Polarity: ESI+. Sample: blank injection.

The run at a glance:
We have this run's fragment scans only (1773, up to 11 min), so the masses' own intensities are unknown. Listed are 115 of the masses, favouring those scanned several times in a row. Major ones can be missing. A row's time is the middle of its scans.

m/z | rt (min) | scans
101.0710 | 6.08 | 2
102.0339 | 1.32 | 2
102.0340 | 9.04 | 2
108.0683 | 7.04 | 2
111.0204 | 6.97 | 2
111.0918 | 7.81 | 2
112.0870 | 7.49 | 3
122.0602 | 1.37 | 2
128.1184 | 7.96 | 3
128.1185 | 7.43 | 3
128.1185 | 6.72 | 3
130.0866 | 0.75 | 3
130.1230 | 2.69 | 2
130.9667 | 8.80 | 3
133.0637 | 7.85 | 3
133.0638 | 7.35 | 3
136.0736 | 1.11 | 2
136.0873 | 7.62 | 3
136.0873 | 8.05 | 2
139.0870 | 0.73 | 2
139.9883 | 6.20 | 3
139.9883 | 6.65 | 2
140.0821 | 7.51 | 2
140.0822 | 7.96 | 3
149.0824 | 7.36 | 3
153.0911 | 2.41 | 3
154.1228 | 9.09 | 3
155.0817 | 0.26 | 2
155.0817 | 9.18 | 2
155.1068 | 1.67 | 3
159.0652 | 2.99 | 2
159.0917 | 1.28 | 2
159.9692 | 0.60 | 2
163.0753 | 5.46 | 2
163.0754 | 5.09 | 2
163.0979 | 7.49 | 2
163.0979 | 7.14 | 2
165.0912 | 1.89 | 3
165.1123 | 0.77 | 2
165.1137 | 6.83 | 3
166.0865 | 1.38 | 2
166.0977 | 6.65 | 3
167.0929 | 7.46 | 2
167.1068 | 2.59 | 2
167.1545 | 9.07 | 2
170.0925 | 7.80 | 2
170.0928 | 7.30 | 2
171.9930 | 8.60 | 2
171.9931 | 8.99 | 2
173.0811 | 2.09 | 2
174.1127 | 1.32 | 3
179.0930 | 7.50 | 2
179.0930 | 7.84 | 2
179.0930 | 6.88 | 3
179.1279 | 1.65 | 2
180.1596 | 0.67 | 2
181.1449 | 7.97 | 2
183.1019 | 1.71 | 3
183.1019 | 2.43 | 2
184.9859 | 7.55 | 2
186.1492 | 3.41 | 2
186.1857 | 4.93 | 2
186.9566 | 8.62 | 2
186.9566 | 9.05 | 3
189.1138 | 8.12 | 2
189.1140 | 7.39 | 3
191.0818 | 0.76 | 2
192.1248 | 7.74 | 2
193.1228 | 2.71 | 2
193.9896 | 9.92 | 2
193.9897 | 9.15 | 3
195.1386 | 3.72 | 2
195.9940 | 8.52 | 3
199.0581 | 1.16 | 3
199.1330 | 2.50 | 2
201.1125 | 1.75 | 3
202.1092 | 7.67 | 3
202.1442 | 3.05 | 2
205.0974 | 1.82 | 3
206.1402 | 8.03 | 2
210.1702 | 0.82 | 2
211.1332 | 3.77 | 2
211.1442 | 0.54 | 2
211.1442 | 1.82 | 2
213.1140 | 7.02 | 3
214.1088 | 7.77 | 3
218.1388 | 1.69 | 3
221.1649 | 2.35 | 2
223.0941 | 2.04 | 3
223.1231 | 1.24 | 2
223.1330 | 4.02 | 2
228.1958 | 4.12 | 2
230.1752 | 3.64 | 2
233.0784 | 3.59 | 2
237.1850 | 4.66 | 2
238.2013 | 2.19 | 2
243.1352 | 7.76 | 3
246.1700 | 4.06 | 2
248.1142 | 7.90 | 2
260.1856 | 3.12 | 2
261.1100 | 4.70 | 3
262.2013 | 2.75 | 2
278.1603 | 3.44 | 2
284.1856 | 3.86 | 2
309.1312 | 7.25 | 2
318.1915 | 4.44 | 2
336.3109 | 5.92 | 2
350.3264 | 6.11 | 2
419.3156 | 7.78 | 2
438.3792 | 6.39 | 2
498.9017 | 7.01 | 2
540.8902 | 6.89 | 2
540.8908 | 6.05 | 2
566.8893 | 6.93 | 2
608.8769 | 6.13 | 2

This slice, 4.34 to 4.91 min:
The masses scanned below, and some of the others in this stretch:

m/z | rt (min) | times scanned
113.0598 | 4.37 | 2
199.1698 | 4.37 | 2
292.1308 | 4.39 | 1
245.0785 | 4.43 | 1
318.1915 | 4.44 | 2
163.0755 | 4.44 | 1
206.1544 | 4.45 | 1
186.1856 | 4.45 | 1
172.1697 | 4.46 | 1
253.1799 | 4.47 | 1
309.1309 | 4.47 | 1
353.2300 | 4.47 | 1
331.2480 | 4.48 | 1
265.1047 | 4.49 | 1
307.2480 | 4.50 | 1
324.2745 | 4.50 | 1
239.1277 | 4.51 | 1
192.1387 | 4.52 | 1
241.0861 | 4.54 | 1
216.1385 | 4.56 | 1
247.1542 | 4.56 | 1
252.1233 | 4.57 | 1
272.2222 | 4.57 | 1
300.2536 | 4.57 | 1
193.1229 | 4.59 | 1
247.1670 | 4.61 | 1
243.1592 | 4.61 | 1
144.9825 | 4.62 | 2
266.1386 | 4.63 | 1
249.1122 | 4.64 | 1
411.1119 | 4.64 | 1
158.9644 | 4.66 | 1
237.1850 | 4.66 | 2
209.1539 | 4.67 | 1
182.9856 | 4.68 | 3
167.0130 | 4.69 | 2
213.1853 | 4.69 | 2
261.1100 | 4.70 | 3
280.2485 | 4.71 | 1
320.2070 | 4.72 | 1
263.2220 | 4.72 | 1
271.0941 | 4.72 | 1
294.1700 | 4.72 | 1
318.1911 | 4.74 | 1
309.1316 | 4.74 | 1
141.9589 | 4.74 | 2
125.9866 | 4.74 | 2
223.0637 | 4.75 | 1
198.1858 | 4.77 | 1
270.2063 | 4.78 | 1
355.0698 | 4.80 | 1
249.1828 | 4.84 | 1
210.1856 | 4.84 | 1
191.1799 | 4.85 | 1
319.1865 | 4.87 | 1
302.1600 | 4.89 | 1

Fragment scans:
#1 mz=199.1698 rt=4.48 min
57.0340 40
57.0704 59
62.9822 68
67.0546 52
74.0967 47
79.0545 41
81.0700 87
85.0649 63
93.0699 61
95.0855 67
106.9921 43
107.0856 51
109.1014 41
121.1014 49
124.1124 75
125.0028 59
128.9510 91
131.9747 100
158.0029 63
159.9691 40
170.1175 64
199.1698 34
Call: Ion C12H23O2+, likely [M+H]+ of C12H22O2; structure open. Some main peaks are unassigned, so the spectrum may be mixed.

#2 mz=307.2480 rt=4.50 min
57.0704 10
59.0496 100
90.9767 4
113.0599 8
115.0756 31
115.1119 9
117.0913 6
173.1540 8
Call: Ion C16H35O5+, likely [M+H]+ of C16H34O5; structure open. Class: Organooxygen compounds.
Fragment ions:
  57.0704 C4H9+
  59.0496 C3H7O+
  113.0599 C6H9O2+
  115.0756 C6H11O2+
  115.1119 C7H15O+ (loss of C9H20O4)
  117.0913 C6H13O2+ (loss of C10H22O3)
  173.1540 C10H21O2+ (loss of C6H14O3)

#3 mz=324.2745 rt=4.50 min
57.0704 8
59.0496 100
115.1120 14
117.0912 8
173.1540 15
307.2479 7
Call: Elutes with scan 2, and together they fit one molecule, C16H34O5, as [M+H]+ there and [M+NH4]+ here. So this ion is probably C16H38NO5+.
Fragment ions:
  57.0704 C4H9+
  59.0496 C3H7O+
  115.1120 C7H15O+
  117.0912 C6H13O2+
  173.1540 C10H21O2+
  307.2479 C16H35O5+ (loss of NH3)

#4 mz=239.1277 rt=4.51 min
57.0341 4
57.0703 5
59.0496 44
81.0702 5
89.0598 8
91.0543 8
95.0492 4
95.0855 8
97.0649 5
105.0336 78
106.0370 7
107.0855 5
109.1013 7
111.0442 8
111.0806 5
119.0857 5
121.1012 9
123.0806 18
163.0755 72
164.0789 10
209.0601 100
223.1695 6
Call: Ion formula probably C13H19O4+.
Fragment ions:
  57.0341 C3H5O+ (loss of C10H14O3)
  57.0703 C4H9+ (loss of C9H10O4)
  59.0496 C3H7O+ (loss of C10H12O3)
  81.0702 C6H9+ (loss of C7H10O4)
  89.0598 C4H9O2+ (loss of C9H10O2)
  91.0543 C7H7+ (loss of C6H12O4)
  95.0492 C6H7O+ (loss of C7H12O3)
  95.0855 C7H11+ (loss of C6H8O4)
  97.0649 C6H9O+ (loss of C7H10O3)
  105.0336 C7H5O+ (loss of C6H14O3)
  107.0855 C8H11+ (loss of C5H8O4)
  109.1013 C8H13+ (loss of C5H6O4)
  111.0442 C6H7O2+ (loss of C7H12O2)
  111.0806 C7H11O+ (loss of C6H8O3)
  119.0857 C9H11+ (loss of C4H8O4)
  121.1012 C9H13+ (loss of C4H6O4)
  123.0806 C8H11O+ (loss of C5H8O3)
  163.0755 C10H11O2+ (loss of C3H8O2)

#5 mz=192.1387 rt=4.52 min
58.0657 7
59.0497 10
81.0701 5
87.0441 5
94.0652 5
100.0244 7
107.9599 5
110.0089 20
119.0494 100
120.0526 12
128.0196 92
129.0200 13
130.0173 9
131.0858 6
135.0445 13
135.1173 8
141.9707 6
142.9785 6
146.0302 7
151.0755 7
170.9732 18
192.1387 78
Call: Ion formula C12H18NO+; adduct and structure open.

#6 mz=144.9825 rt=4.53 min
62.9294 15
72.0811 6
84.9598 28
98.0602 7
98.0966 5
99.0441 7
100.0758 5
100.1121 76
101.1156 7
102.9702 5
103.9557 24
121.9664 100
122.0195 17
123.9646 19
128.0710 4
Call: Likely inorganic or metal-containing ion. A better scan would help confirm this.

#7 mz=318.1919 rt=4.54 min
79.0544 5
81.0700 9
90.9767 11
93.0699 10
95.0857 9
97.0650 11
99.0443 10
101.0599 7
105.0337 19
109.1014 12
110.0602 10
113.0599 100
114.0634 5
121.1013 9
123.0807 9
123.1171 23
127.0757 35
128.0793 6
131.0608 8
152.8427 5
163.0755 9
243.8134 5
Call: Ion formula probably C15H28NO6+. A better scan would help confirm this.
Fragment ions:
  79.0544 C6H7+
  81.0700 C6H9+
  93.0699 C7H9+
  95.0857 C7H11+
  97.0650 C6H9O+
  99.0443 C5H7O2+
  101.0599 C5H9O2+
  105.0337 C7H5O+
  109.1014 C8H13+
  110.0602 C6H8NO+
  113.0599 C6H9O2+
  121.1013 C9H13+ (loss of C6H15NO6)
  123.0807 C8H11O+ (loss of C7H17NO5)
  123.1171 C9H15+ (loss of C6H13NO6)
  127.0757 C7H11O2+ (loss of C8H17NO4)
  163.0755 C10H11O2+

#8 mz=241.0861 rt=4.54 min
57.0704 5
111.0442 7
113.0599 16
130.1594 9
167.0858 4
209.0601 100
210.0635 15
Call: Ion C15H13O3+, likely [M+H]+ of C15H12O3; structure open.
Fragment ions:
  111.0442 C6H7O2+ (loss of C9H6O)
  167.0858 C13H11+ (loss of C2H2O3)
  209.0601 C14H9O2+ (loss of CH4O)

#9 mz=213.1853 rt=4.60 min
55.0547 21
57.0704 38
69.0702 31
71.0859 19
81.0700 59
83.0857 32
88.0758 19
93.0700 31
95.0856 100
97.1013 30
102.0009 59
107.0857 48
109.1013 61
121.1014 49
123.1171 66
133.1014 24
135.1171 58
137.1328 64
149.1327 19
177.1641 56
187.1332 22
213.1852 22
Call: Ion formula C13H25O2+; adduct and structure open.
Fragment ions:
  55.0547 C4H7+ (loss of C9H18O2)
  57.0704 C4H9+ (loss of C9H16O2)
  69.0702 C5H9+ (loss of C8H16O2)
  71.0859 C5H11+ (loss of C8H14O2)
  81.0700 C6H9+ (loss of C7H16O2)
  83.0857 C6H11+ (loss of C7H14O2)
  93.0700 C7H9+
  95.0856 C7H11+ (loss of C6H14O2)
  97.1013 C7H13+ (loss of C6H12O2)
  107.0857 C8H11+
  109.1013 C8H13+ (loss of C5H12O2)
  123.1171 C9H15+ (loss of C4H10O2)
  133.1014 C10H13+
  135.1171 C10H15+
  137.1328 C10H17+ (loss of C3H8O2)
  149.1327 C11H17+
  177.1641 C13H21+ (loss of 2 H2O)
  213.1852 C13H25O2+ precursor

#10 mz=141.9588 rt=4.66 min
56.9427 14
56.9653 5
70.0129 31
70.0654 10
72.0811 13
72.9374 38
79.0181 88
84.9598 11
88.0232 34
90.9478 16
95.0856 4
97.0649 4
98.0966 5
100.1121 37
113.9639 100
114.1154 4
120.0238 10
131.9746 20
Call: Reads as iron adduct ion (FeC3H4NO2+).

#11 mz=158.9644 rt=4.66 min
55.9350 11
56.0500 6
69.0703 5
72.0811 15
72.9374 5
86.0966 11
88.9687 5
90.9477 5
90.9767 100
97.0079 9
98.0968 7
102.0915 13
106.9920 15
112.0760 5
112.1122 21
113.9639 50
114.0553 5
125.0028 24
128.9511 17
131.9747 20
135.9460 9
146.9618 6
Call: Likely salt cluster ion. A better scan would help confirm this.

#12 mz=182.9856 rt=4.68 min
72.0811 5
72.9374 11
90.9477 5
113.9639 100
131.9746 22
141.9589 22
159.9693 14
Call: Likely inorganic or metal-containing ion.

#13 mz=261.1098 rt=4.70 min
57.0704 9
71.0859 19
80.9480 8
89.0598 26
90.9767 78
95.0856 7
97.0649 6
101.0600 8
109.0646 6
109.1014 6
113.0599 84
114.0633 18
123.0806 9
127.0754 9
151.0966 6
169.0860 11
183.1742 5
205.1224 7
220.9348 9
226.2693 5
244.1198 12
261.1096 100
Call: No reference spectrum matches. No formula scored well. Low-mass fragments fit 127.0754 C7H11O2+, 123.0806 C8H11O+, 113.0599 C6H9O2+, 109.1014 C8H13+, 101.0600 C5H9O2+, 97.0649 C6H9O+, 95.0856 C7H11+, 89.0598 C4H9O2+, 71.0859 C5H11+, 57.0704 C4H9+.

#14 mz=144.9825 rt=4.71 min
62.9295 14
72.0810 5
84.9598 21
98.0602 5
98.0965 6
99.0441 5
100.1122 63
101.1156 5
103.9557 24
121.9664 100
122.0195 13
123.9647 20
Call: Likely inorganic or metal-containing ion. A better scan would help confirm this.

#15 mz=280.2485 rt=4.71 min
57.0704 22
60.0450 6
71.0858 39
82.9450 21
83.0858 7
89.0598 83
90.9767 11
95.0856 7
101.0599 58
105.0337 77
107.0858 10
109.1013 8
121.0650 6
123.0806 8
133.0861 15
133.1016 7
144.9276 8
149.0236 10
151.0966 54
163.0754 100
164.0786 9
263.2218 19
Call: Ion formula probably C14H34NO4+.
Fragment ions:
  57.0704 C4H9+
  71.0858 C5H11+
  83.0858 C6H11+
  95.0856 C7H11+
  101.0599 C5H9O2+
  107.0858 C8H11+
  109.1013 C8H13+
  123.0806 C8H11O+
  133.1016 C10H13+
  151.0966 C6H15O4+ (loss of C8H19N)
  263.2218 C14H31O4+ (loss of NH3)

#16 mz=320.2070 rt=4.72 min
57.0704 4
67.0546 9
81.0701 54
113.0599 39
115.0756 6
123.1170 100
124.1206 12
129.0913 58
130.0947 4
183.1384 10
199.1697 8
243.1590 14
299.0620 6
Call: Ion C15H30NO6+, likely [M+NH4]+ of C15H26O6; structure open.
Fragment ions:
  57.0704 C4H9+
  67.0546 C5H7+
  81.0701 C6H9+
  113.0599 C6H9O2+
  115.0756 C6H11O2+
  123.1170 C9H15+ (loss of C6H15NO6)
  129.0913 C7H13O2+ (loss of C8H17NO4)
  183.1384 C11H19O2+ (loss of C4H11NO4)
  199.1697 C12H23O2+ (loss of C3H7NO4)
  243.1590 C13H23O4+ (loss of C2H7NO2)

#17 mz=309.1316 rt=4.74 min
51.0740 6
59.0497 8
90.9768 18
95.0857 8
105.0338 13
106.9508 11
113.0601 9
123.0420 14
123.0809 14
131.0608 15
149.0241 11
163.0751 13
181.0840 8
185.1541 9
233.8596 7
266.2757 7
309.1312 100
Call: Ion C14H22NaO6+, likely [M+Na]+ of C14H22O6; structure open. Another ion of the same compound would help confirm this.
Fragment ions:
  59.0497 C3H7O+
  95.0857 C7H11+
  105.0338 C7H5O+
  113.0601 C6H9O2+ (loss of C8H13NaO4)
  123.0420 C5H8NaO2+ (loss of C9H14O4)
  123.0809 C8H11O+ (loss of C6H11NaO5)
  149.0241 C8H5O3+
  163.0751 C10H11O2+
  181.0840 C8H14NaO3+ (loss of C6H8O3)
  185.1541 C11H21O2+ (loss of C3HNaO4)
  309.1312 C14H22NaO6+ precursor

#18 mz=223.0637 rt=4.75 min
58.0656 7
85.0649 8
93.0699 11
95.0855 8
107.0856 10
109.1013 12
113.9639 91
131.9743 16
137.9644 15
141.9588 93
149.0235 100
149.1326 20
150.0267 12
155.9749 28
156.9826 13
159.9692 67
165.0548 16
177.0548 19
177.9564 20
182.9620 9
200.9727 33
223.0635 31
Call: Likely inorganic or metal-containing ion.

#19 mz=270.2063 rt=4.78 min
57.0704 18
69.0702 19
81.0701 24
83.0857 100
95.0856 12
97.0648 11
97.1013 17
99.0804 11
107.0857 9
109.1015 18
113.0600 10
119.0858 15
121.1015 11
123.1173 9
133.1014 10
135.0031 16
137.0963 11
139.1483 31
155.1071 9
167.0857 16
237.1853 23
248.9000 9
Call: Ion formula C15H28NO3+; adduct and structure open.
Fragment ions:
  57.0704 C4H9+
  69.0702 C5H9+
  81.0701 C6H9+ (loss of C9H19NO3)
  83.0857 C6H11+ (loss of C9H17NO3)
  95.0856 C7H11+ (loss of C8H17NO3)
  97.0648 C6H9O+ (loss of C9H19NO2)
  97.1013 C7H13+ (loss of C8H15NO3)
  99.0804 C6H11O+ (loss of C9H17NO2)
  107.0857 C8H11+ (loss of C7H17NO3)
  109.1015 C8H13+ (loss of C7H15NO3)
  113.0600 C6H9O2+ (loss of C9H19NO)
  119.0858 C9H11+
  121.1015 C9H13+ (loss of C6H15NO3)
  123.1173 C9H15+ (loss of C6H13NO3)
  133.1014 C10H13+
  137.0963 C9H13O+ (loss of C6H15NO2)
  139.1483 C10H19+ (loss of C5H9NO3)
  155.1071 C9H15O2+ (loss of C6H13NO)

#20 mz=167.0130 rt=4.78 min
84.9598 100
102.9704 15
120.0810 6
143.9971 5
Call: Reads as calcium adduct ion (CaC5H7N2O2+).

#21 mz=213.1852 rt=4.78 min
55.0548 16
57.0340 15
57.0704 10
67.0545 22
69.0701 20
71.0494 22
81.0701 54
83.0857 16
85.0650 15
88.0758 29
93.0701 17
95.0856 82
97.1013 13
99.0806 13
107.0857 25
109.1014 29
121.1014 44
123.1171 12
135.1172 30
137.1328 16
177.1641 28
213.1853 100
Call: Ion C13H25O2+, likely [M+H]+ of C13H24O2; structure open.
Fragment ions:
  55.0548 C4H7+ (loss of C9H18O2)
  57.0340 C3H5O+ (loss of C10H20O)
  57.0704 C4H9+ (loss of C9H16O2)
  67.0545 C5H7+ (loss of C8H18O2)
  69.0701 C5H9+ (loss of C8H16O2)
  71.0494 C4H7O+ (loss of C9H18O)
  81.0701 C6H9+ (loss of C7H16O2)
  83.0857 C6H11+ (loss of C7H14O2)
  85.0650 C5H9O+ (loss of C8H16O)
  93.0701 C7H9+
  95.0856 C7H11+ (loss of C6H14O2)
  97.1013 C7H13+ (loss of C6H12O2)
  99.0806 C6H11O+ (loss of C7H14O)
  107.0857 C8H11+
  109.1014 C8H13+ (loss of C5H12O2)
  123.1171 C9H15+ (loss of C4H10O2)
  135.1172 C10H15+
  137.1328 C10H17+ (loss of C3H8O2)
  177.1641 C13H21+ (loss of 2 H2O)
  213.1853 C13H25O2+ precursor

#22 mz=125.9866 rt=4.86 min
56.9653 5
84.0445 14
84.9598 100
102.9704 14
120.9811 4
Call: Reads as calcium adduct ion (CaC3H4NO2+).

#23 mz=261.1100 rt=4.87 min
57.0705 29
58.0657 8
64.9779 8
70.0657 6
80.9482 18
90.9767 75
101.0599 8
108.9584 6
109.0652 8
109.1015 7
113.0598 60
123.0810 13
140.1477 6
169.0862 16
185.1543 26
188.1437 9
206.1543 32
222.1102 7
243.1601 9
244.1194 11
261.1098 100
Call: Ion formula C13H18NaO4+; adduct and structure open. Another ion of the same compound would help confirm this.

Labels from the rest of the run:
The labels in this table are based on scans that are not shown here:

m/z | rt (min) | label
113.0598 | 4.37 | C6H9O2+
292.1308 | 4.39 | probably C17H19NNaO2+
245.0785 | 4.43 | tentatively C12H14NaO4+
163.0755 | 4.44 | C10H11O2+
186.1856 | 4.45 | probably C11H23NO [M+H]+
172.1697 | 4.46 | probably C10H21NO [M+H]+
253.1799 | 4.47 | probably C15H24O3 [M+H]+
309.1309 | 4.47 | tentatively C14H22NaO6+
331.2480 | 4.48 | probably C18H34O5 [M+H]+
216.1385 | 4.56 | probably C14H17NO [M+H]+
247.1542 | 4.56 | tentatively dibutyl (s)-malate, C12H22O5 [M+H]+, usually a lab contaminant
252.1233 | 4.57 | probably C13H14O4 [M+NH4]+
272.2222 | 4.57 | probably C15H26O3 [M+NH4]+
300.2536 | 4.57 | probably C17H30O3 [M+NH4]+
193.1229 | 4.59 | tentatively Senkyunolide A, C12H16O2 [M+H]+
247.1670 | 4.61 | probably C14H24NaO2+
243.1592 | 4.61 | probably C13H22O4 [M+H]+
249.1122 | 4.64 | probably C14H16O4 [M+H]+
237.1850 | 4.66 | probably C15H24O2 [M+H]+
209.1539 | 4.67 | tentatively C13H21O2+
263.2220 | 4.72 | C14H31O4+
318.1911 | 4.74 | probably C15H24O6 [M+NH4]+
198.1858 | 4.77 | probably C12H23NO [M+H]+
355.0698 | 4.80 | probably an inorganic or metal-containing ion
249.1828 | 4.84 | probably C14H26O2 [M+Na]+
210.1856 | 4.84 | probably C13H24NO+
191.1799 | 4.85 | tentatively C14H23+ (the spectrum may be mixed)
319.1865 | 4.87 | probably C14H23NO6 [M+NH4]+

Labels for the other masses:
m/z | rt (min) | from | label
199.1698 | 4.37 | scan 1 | probably C12H22O2 [M+H]+ (the spectrum may be mixed)
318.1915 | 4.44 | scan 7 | tentatively C15H28NO6+
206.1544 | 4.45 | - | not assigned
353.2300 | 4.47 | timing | probably [M+Na]+ of the molecule that gives 331.2480 (C18H34O5)
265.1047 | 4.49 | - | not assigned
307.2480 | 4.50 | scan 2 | probably C16H34O5 [M+H]+
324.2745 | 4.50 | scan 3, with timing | probably [M+NH4]+ of the molecule that gives 307.2480 (C16H34O5)
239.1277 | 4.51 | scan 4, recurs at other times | tentatively C13H19O4+ (perhaps background, or a peak's tail)
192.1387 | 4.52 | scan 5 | probably C12H18NO+
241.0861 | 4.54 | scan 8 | probably C15H12O3 [M+H]+
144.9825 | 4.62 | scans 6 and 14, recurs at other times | probably an inorganic or metal-containing ion (perhaps background, or a peak's tail)
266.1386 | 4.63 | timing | probably [M+NH4]+ of the molecule that gives 249.1122 (C14H16O4)
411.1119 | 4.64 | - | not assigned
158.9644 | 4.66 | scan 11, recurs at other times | probably a salt cluster ion (perhaps background, or a peak's tail)
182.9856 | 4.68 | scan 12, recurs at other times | probably an inorganic or metal-containing ion (perhaps background, or a peak's tail)
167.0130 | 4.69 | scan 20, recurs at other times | probably a calcium adduct ion (perhaps background, or a peak's tail)
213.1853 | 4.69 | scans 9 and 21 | probably C13H24O2 [M+H]+
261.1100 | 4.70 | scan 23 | probably C13H18NaO4+
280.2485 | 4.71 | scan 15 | tentatively C14H34NO4+
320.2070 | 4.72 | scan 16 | probably C15H26O6 [M+NH4]+
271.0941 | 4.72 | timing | probably [M+Na]+ of the molecule that gives 249.1122 (C14H16O4)
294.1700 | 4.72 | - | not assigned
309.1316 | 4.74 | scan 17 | probably C14H22O6 [M+Na]+
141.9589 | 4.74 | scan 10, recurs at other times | probably an iron adduct ion (perhaps background, or a peak's tail)
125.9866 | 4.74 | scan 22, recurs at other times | probably a calcium adduct ion (perhaps background, or a peak's tail)
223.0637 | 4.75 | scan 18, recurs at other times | probably an inorganic or metal-containing ion (perhaps background, or a peak's tail)
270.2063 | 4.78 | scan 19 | C15H28NO3+
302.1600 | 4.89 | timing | probably [M+H]+ of the molecule that gives 319.1865 (C14H23NO6)

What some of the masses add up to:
- At 4.48 min, 2 masses probably come from one molecule, C18H34O5: 331.2480 [M+H]+ and 353.2300 [M+Na]+.
- At 4.50 min, 2 masses probably come from one molecule, C16H34O5: 307.2480 [M+H]+ and 324.2745 [M+NH4]+.
- At 4.64 min, 3 masses probably come from one molecule, C14H16O4: 249.1122 [M+H]+, 271.0941 [M+Na]+ and 266.1386 [M+NH4]+.
- At 4.87 min, 2 masses probably come from one molecule, C14H23NO6: 319.1865 [M+NH4]+ and 302.1600 [M+H]+.